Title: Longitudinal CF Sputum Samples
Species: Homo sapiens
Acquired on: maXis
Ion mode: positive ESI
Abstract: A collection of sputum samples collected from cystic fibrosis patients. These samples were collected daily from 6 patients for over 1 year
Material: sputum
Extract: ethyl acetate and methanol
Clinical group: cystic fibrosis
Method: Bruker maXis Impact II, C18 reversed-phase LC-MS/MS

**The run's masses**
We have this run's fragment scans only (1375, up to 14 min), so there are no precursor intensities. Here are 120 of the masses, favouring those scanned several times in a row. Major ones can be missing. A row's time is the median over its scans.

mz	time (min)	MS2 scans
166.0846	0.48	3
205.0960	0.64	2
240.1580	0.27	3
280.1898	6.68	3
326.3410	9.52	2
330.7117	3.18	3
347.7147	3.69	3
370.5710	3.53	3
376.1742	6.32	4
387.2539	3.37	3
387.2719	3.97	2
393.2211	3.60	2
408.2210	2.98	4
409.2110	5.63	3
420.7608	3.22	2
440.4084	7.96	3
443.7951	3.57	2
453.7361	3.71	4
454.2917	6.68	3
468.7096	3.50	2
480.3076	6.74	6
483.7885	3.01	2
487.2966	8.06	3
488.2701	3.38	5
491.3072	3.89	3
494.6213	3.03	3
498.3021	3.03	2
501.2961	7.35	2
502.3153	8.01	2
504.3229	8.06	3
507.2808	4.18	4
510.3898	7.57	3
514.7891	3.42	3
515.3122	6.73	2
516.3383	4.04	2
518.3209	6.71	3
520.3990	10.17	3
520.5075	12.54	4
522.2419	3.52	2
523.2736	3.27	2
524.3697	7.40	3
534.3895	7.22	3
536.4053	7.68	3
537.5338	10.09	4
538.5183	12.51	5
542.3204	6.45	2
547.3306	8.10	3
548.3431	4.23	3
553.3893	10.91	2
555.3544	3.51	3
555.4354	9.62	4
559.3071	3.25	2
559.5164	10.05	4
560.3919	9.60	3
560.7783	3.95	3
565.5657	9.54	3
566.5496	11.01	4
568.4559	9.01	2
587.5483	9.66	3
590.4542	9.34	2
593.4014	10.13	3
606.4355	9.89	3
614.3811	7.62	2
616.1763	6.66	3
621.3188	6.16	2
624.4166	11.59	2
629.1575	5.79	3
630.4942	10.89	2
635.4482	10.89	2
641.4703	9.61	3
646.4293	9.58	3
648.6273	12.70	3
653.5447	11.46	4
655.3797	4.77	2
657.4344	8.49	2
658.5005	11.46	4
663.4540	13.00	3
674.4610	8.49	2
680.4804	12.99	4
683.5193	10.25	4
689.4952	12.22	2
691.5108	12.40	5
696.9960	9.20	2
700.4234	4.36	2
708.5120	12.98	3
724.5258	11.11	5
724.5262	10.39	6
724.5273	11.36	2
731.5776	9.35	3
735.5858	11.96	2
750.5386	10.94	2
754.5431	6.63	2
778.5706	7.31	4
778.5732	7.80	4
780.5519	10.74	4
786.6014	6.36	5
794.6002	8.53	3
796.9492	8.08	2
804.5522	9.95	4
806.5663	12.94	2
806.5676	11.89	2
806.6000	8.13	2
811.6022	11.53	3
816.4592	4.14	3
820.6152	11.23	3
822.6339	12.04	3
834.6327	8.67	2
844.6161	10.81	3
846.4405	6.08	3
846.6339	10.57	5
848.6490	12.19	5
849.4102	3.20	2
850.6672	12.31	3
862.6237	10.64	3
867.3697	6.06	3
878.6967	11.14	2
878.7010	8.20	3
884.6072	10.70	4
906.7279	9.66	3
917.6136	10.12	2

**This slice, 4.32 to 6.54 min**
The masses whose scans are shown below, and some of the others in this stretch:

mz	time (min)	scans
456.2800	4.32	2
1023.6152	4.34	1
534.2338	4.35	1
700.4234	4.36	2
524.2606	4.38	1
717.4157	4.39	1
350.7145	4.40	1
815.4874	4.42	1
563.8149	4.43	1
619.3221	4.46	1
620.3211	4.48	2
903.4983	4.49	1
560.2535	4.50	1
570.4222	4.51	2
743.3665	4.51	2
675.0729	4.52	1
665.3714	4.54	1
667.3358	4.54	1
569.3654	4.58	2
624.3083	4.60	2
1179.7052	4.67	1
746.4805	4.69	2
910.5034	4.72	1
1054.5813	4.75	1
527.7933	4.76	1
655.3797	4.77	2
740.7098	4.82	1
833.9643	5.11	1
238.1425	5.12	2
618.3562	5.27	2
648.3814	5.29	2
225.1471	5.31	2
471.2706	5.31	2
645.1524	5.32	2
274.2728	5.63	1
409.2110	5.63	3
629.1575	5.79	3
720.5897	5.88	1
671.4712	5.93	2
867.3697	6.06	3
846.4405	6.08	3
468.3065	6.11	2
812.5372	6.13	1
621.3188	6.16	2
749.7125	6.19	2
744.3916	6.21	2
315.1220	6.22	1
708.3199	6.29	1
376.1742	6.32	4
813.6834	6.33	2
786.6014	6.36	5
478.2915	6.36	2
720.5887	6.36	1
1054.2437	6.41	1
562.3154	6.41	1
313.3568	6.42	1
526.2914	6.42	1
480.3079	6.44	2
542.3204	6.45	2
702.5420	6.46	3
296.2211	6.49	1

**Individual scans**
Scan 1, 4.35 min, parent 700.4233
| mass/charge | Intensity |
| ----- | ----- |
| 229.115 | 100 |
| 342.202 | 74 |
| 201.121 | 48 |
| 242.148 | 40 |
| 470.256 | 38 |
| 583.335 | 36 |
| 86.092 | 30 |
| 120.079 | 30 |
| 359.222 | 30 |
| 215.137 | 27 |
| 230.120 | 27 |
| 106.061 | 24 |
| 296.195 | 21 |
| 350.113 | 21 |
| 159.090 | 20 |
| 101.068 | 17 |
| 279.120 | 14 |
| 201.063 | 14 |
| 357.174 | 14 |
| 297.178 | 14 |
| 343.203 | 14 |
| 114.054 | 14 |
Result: The ion is C32H58N7O10+. A better scan would help confirm this. Estimated probability 0.94.

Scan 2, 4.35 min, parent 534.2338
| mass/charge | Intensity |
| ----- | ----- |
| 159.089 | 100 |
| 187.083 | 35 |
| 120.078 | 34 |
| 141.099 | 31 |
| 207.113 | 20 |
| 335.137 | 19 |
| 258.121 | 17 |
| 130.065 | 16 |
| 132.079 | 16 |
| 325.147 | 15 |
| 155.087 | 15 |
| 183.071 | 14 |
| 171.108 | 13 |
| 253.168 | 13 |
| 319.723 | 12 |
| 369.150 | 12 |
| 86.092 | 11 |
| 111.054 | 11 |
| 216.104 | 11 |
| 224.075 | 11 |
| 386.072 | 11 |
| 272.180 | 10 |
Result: Assigned product ions: 335.137 C20H19N2O3+, 325.147 C14H21N4O5+, 258.121 C14H16N3O2+, 253.168 C17H21N2+. Tentative composition C28H32N5O6+.

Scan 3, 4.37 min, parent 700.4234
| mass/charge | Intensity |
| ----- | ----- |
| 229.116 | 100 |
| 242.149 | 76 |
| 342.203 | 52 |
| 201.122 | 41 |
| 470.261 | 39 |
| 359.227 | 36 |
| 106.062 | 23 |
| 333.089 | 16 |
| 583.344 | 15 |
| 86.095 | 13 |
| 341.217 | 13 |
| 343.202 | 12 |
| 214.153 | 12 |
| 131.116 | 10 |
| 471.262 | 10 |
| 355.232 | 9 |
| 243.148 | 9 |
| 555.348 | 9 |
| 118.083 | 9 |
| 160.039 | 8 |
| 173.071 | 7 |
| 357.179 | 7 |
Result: Fragments: 242.149 C11H20N3O3+, 229.116 C10H17N2O4+, 201.122 C9H17N2O3+. The ion is C32H58N7O10+. Estimated probability 0.96. Class: Carboxylic acids and derivatives.

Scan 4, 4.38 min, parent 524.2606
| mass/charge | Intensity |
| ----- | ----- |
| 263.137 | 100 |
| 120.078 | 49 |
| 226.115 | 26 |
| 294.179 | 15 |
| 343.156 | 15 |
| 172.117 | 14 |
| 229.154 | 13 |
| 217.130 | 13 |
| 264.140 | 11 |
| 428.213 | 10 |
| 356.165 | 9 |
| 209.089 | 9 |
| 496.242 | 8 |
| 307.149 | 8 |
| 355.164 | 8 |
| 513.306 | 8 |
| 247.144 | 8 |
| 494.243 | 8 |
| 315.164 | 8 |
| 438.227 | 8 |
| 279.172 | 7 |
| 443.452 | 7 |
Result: Tentative composition C30H38NO7+. A better scan would help confirm this.

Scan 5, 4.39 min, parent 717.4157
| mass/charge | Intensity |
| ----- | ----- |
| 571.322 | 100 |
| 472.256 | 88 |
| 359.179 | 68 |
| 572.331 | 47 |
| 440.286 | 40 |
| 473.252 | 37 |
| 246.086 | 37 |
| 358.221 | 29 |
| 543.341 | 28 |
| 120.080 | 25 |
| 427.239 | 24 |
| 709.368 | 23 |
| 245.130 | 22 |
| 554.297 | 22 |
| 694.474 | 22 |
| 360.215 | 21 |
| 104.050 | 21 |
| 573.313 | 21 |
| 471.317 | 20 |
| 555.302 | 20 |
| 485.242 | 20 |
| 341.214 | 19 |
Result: Fragments with one fitting formula: 120.080 C8H10N+. Often a marker: 120.080 (phenylalanine immonium); isomers are possible.

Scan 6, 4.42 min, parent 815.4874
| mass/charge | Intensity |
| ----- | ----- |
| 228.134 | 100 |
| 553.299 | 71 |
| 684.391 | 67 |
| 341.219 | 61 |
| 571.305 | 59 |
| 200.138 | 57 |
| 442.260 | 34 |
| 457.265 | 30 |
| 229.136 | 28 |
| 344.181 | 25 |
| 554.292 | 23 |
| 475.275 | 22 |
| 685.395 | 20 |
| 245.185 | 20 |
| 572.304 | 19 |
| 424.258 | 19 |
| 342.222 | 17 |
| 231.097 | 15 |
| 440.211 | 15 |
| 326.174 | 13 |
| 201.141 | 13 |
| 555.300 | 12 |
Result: Assigned ions: 553.299 C29H45O10+, 228.134 C10H18N3O3+, 200.138 C9H18N3O2+. Tentative composition C37H67N8O12+. Estimated probability 0.56.

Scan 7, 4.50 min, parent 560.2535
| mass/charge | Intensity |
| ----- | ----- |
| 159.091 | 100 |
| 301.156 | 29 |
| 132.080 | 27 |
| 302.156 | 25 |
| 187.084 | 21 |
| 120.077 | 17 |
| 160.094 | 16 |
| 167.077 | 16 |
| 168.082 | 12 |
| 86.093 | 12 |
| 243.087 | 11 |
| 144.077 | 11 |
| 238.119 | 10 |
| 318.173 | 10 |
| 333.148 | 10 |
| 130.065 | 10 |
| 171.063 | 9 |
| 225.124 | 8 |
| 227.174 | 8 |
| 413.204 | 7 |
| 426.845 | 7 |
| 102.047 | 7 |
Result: Tentative composition C27H38N5O6S+. A better scan would help confirm this. Estimated probability 0.67.

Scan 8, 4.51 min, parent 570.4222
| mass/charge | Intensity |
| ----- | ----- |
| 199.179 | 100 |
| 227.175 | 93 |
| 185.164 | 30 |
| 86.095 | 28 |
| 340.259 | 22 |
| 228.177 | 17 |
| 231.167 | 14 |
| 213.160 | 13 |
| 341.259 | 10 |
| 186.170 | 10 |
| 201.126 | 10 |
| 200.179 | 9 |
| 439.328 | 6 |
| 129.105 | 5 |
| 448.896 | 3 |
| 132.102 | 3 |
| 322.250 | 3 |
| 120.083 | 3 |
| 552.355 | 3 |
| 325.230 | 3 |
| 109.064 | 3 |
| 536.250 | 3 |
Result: Fragments: 227.175 C12H23N2O2+, 199.179 C11H23N2O+. Ion C29H56N5O6+, likely [M+H]+ of C29H55N5O6; structure open. Estimated probability 0.96.

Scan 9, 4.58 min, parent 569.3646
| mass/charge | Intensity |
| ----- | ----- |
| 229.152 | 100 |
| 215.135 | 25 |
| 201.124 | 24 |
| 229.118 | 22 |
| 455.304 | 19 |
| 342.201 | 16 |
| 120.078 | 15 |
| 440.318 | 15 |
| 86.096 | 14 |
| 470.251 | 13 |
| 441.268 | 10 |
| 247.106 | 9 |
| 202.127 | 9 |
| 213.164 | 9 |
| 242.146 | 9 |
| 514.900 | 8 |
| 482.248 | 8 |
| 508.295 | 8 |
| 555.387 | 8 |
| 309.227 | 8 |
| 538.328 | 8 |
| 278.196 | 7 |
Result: Tentative composition C27H49N6O7+. A better scan would help confirm this. Estimated probability 0.80.

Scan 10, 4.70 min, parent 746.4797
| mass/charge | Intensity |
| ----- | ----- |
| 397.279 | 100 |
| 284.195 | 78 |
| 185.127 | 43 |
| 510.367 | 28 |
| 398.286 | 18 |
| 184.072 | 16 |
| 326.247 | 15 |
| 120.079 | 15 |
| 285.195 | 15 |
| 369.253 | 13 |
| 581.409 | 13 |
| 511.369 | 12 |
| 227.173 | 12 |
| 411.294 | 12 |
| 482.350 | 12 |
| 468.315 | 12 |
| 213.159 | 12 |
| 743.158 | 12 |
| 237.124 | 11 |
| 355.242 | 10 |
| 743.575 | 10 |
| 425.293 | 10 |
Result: Peaks explained: 397.279 C20H37N4O4+, 284.195 C14H26N3O3+, 185.127 C9H17N2O2+. Tentative composition C38H64N7O8+. Estimated probability 0.55.
Possible structures for C38H63N7O8 [M+H]+ (probability): CCC(C)C(NC(=O)C(CC(C)C)NC(=O)C(NC(=O)C(CC(C)C)NC(=O)C(C)N)C(C)C)C(=O)NC(C)C(=O)NC(Cc1ccccc1)C(=O)O: 16%; not listed: 84%

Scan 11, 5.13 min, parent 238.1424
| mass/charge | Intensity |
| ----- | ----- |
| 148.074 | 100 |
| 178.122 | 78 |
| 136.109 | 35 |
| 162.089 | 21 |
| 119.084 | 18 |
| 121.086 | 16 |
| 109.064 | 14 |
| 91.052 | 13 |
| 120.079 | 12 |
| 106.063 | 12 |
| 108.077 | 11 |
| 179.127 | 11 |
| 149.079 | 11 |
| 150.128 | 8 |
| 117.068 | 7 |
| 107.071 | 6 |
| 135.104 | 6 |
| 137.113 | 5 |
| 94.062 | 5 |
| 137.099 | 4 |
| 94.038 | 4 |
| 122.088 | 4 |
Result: Mass differences fit C2H4O2 to 178.122. Ion C13H20NO3+, likely [M+H]+ of C13H19NO3; structure open. A better scan would help confirm this. Estimated probability 0.73.

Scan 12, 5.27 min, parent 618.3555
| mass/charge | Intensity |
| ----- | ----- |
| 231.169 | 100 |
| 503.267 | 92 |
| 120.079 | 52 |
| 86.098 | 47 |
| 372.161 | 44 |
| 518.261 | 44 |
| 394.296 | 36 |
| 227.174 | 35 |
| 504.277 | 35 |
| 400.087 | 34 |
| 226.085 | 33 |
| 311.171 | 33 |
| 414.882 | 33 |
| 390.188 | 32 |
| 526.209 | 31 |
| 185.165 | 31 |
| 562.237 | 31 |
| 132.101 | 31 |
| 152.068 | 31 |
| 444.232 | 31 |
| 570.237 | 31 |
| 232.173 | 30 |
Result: Fragments with one fitting formula: 132.101 C6H14NO2+, 120.079 C8H10N+. Often a marker: 120.079 (phenylalanine immonium); isomers are possible.

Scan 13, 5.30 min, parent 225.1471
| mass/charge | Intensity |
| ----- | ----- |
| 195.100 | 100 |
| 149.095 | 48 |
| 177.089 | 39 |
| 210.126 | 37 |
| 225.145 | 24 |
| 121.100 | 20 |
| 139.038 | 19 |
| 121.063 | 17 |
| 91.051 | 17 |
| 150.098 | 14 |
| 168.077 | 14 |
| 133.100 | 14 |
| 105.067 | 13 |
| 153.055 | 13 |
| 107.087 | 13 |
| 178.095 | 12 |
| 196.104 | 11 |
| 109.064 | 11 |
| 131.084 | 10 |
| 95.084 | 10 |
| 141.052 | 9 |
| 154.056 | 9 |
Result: Peaks explained: 195.100 C11H15O3+, 153.055 C8H9O3+, 149.095 C10H13O+, 139.038 C7H7O3+, 133.100 C10H13+, 121.100 C9H13+. Tentative composition C13H21O3+. Estimated probability 0.68.

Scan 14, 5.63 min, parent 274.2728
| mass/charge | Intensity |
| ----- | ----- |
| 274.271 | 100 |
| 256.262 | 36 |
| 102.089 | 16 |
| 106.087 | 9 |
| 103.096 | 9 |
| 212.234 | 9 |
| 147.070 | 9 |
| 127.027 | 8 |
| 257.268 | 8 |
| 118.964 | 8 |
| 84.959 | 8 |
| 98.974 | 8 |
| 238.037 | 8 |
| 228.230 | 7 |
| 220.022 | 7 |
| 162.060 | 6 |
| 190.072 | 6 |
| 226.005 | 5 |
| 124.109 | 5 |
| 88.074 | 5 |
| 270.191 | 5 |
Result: Mass differences fit H2O to 256.262, C2H6O to 228.230. Assigned product ions: 256.262 C16H34NO+, 228.230 C14H30NO+, 88.074 C4H10NO+. The ion is C16H36NO2+.

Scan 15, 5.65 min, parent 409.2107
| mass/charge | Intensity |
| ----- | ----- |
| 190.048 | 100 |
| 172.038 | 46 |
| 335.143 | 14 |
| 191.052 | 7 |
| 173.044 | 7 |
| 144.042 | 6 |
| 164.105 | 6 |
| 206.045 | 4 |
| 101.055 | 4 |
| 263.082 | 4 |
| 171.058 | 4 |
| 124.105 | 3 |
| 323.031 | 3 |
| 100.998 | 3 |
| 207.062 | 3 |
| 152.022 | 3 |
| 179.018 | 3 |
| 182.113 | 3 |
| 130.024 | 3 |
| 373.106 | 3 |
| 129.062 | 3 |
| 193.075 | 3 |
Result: Tentative composition C24H29N2O4+. A better scan would help confirm this. Estimated probability 0.69.

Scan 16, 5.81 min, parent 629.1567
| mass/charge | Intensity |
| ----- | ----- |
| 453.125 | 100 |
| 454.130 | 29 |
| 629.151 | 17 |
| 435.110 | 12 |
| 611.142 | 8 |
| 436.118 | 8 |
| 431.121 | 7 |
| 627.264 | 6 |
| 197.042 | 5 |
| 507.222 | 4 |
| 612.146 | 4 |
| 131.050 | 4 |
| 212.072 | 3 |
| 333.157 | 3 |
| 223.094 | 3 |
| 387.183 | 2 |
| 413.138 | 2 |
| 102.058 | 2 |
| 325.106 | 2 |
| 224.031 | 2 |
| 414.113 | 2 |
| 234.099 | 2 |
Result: Fragments: 611.142 C25H28FN4O11S+, 197.042 C10H10FOS+. C25H30FN4O12S+ fits the precursor's mass; [M+H]+ of C25H29FN4O12S. Structure not assigned.

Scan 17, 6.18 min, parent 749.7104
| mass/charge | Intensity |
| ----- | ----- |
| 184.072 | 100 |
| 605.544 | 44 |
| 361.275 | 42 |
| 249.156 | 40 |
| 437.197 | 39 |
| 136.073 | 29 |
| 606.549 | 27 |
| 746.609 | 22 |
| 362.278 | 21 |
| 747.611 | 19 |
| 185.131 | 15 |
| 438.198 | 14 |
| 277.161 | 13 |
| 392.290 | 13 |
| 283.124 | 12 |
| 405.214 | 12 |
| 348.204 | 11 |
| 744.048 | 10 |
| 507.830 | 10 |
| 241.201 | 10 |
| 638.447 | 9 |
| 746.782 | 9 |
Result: No annotation.

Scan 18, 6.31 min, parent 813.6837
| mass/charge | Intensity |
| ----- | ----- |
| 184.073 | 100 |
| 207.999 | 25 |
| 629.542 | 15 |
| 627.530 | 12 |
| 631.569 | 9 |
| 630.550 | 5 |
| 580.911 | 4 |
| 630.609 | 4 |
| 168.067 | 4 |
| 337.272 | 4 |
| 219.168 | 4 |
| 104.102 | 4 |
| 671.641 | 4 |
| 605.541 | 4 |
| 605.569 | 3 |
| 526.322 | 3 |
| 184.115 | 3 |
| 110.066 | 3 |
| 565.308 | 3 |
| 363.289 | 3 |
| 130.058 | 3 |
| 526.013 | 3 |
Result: Assigned ions: 337.272 C21H37O3+, 207.999 C5H7NO6P+. [M+H]+ of SM 42:2;O2, C47H93N2O6P (rule-based lipid annotation).

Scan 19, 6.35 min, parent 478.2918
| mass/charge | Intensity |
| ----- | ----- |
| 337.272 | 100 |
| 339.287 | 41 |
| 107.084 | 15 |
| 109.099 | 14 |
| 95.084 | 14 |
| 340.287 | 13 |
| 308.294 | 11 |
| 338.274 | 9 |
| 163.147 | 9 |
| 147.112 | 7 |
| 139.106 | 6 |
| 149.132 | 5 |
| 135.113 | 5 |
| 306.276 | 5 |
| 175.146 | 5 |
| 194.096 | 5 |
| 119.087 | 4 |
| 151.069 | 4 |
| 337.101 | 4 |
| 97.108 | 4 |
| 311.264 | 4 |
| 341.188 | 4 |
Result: Fragments: 339.287 C21H39O3+, 337.272 C21H37O3+. lysophosphatidylethanolamine; LPE 18:2; C23H44NO7P; [M+H]+.

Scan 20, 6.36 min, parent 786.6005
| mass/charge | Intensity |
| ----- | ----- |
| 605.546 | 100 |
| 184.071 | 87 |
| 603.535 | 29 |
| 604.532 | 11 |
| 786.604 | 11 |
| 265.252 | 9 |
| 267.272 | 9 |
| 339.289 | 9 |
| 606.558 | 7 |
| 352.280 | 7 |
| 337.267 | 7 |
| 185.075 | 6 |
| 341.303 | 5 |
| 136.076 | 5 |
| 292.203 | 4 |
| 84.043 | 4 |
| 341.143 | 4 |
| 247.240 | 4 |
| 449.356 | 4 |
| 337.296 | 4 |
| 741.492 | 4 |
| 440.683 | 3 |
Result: Fragment formulas: 605.546 C39H73O4+, 341.303 C21H41O3+, 265.252 C18H33O+. [M+H]+ of PC 36:2, C44H84NO8P (rule-based lipid annotation). Only the total of carbons and double bonds is known.

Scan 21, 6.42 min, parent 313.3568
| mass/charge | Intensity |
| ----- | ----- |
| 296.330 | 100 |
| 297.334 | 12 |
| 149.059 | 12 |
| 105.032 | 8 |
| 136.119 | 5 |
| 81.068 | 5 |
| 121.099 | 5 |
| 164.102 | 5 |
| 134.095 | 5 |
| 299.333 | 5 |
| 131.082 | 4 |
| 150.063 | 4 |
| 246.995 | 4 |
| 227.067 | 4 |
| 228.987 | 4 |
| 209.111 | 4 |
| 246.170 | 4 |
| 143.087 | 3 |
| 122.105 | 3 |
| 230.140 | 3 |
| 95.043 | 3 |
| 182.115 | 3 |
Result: The ion is C20H45N2+. Estimated probability 0.93. Class: Organonitrogen compounds.

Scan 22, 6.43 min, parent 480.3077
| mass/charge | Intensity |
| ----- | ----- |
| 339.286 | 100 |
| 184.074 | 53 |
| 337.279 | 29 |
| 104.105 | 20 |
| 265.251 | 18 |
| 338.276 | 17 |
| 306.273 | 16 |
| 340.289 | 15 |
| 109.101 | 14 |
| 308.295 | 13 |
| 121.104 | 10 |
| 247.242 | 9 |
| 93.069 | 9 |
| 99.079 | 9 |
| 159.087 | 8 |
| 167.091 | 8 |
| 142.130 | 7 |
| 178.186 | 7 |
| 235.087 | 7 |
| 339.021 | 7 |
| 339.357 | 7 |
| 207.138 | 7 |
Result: Peaks explained: 339.286 C21H39O3+, 265.251 C18H33O+, 247.242 C18H31+, 109.101 C8H13+. The ion is C23H47NO7P+. Estimated probability 0.99. Class: Glycerophospholipids.

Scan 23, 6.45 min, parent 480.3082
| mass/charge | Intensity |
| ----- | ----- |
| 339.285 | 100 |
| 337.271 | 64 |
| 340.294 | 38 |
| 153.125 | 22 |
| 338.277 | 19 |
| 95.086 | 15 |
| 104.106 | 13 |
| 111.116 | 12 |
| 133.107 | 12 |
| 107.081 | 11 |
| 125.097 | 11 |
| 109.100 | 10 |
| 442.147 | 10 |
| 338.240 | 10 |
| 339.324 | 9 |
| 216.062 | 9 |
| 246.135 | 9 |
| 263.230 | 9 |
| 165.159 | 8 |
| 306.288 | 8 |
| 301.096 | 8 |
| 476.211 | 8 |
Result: Fragments: 339.285 C21H39O3+, 337.271 C21H37O3+, 111.116 C8H15+. Fragments are those of a lysophosphatidylethanolamine. Mass fits LPE 18:1, C23H46NO7P, as [M+H]+.

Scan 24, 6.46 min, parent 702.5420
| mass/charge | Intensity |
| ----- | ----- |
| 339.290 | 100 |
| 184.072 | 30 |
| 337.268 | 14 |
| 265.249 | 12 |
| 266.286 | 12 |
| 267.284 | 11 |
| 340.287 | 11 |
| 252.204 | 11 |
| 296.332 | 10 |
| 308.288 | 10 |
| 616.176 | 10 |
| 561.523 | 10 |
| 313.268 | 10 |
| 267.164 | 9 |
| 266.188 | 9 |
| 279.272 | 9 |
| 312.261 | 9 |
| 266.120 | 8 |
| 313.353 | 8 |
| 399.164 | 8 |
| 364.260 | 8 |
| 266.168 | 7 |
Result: The ion is C39H77NO7P+. Estimated probability 0.99.

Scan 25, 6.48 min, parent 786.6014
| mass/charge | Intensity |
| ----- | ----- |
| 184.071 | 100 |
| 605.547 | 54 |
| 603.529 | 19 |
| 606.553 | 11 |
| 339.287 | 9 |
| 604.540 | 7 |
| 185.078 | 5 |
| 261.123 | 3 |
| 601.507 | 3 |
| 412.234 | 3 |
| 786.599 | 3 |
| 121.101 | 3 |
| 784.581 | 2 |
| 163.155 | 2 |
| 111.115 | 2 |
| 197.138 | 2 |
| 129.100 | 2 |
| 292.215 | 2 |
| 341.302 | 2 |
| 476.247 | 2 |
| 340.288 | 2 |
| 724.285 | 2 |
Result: Fragment formulas: 605.547 C39H73O4+, 603.529 C39H71O4+. PC 36:2, C44H84NO8P, [M+H]+; phosphatidylcholine by its class-specific fragments.

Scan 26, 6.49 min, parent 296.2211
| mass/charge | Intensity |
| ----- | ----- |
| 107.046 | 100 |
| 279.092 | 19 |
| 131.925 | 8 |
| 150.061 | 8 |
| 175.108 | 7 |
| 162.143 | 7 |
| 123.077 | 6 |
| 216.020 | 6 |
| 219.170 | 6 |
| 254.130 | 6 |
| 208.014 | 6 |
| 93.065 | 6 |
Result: Tentative composition C17H30NO3+. Much of the strong signal is not assigned to this ion.

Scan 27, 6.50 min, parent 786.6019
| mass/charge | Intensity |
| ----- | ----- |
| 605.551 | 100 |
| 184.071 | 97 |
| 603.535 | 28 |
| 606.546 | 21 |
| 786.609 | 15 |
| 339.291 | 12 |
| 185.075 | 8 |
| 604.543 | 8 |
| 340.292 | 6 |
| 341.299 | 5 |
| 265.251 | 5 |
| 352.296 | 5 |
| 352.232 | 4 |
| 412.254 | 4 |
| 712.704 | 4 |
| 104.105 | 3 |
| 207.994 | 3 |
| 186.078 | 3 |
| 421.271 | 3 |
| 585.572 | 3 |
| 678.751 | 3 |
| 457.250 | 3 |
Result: Fragments: 604.543 C42H70NO+, 265.251 C18H33O+. Fragments are those of a phosphatidylcholine. Mass fits PC 36:2, C44H84NO8P, as [M+H]+.

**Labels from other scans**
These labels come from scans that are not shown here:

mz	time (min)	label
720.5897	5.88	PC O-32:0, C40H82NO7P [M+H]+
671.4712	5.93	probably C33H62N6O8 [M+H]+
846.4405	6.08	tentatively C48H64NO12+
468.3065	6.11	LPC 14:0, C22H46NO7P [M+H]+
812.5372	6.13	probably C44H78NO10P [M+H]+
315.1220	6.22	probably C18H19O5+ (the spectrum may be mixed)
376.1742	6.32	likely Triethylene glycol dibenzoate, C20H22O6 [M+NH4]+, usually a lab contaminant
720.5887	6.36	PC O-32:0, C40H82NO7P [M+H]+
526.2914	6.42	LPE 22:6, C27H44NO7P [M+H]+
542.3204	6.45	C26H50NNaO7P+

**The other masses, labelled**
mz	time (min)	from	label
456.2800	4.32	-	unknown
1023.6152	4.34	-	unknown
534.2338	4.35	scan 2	tentatively C28H32N5O6+
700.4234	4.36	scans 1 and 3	probably C32H58N7O10+
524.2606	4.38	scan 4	tentatively C30H38NO7+
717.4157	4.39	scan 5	unknown
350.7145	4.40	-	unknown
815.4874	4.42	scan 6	tentatively C37H67N8O12+
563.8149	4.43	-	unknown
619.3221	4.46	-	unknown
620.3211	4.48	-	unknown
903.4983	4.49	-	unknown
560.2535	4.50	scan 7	tentatively C27H38N5O6S+
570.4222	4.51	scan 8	probably C29H55N5O6 [M+H]+
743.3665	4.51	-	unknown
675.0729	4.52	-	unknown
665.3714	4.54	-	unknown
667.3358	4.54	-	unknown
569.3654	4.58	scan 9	tentatively C27H49N6O7+
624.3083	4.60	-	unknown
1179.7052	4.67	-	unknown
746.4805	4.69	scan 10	tentatively C38H64N7O8+
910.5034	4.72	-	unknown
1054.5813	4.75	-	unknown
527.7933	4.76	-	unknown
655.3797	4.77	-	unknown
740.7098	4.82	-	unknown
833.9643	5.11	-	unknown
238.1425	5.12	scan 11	probably C13H19NO3 [M+H]+
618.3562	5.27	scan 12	unknown
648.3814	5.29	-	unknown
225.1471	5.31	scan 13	tentatively C13H21O3+
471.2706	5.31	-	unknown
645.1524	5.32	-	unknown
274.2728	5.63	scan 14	probably C16H36NO2+
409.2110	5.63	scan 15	tentatively C24H29N2O4+
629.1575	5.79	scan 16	probably C25H29FN4O12S [M+H]+
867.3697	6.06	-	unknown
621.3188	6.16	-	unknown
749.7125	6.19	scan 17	unknown
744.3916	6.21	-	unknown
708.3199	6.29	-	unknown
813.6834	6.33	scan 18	SM 42:2;O2, C47H93N2O6P [M+H]+
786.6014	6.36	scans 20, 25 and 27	PC 36:2, C44H84NO8P [M+H]+
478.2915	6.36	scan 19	LPE 18:2, C23H44NO7P [M+H]+
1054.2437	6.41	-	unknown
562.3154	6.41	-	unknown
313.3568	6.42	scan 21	C20H45N2+
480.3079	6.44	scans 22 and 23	LPE 18:1, C23H46NO7P [M+H]+
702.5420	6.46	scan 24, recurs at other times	C39H77NO7P+ (perhaps background, or a peak's tail)
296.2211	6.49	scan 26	tentatively C17H30NO3+ (the spectrum may be mixed)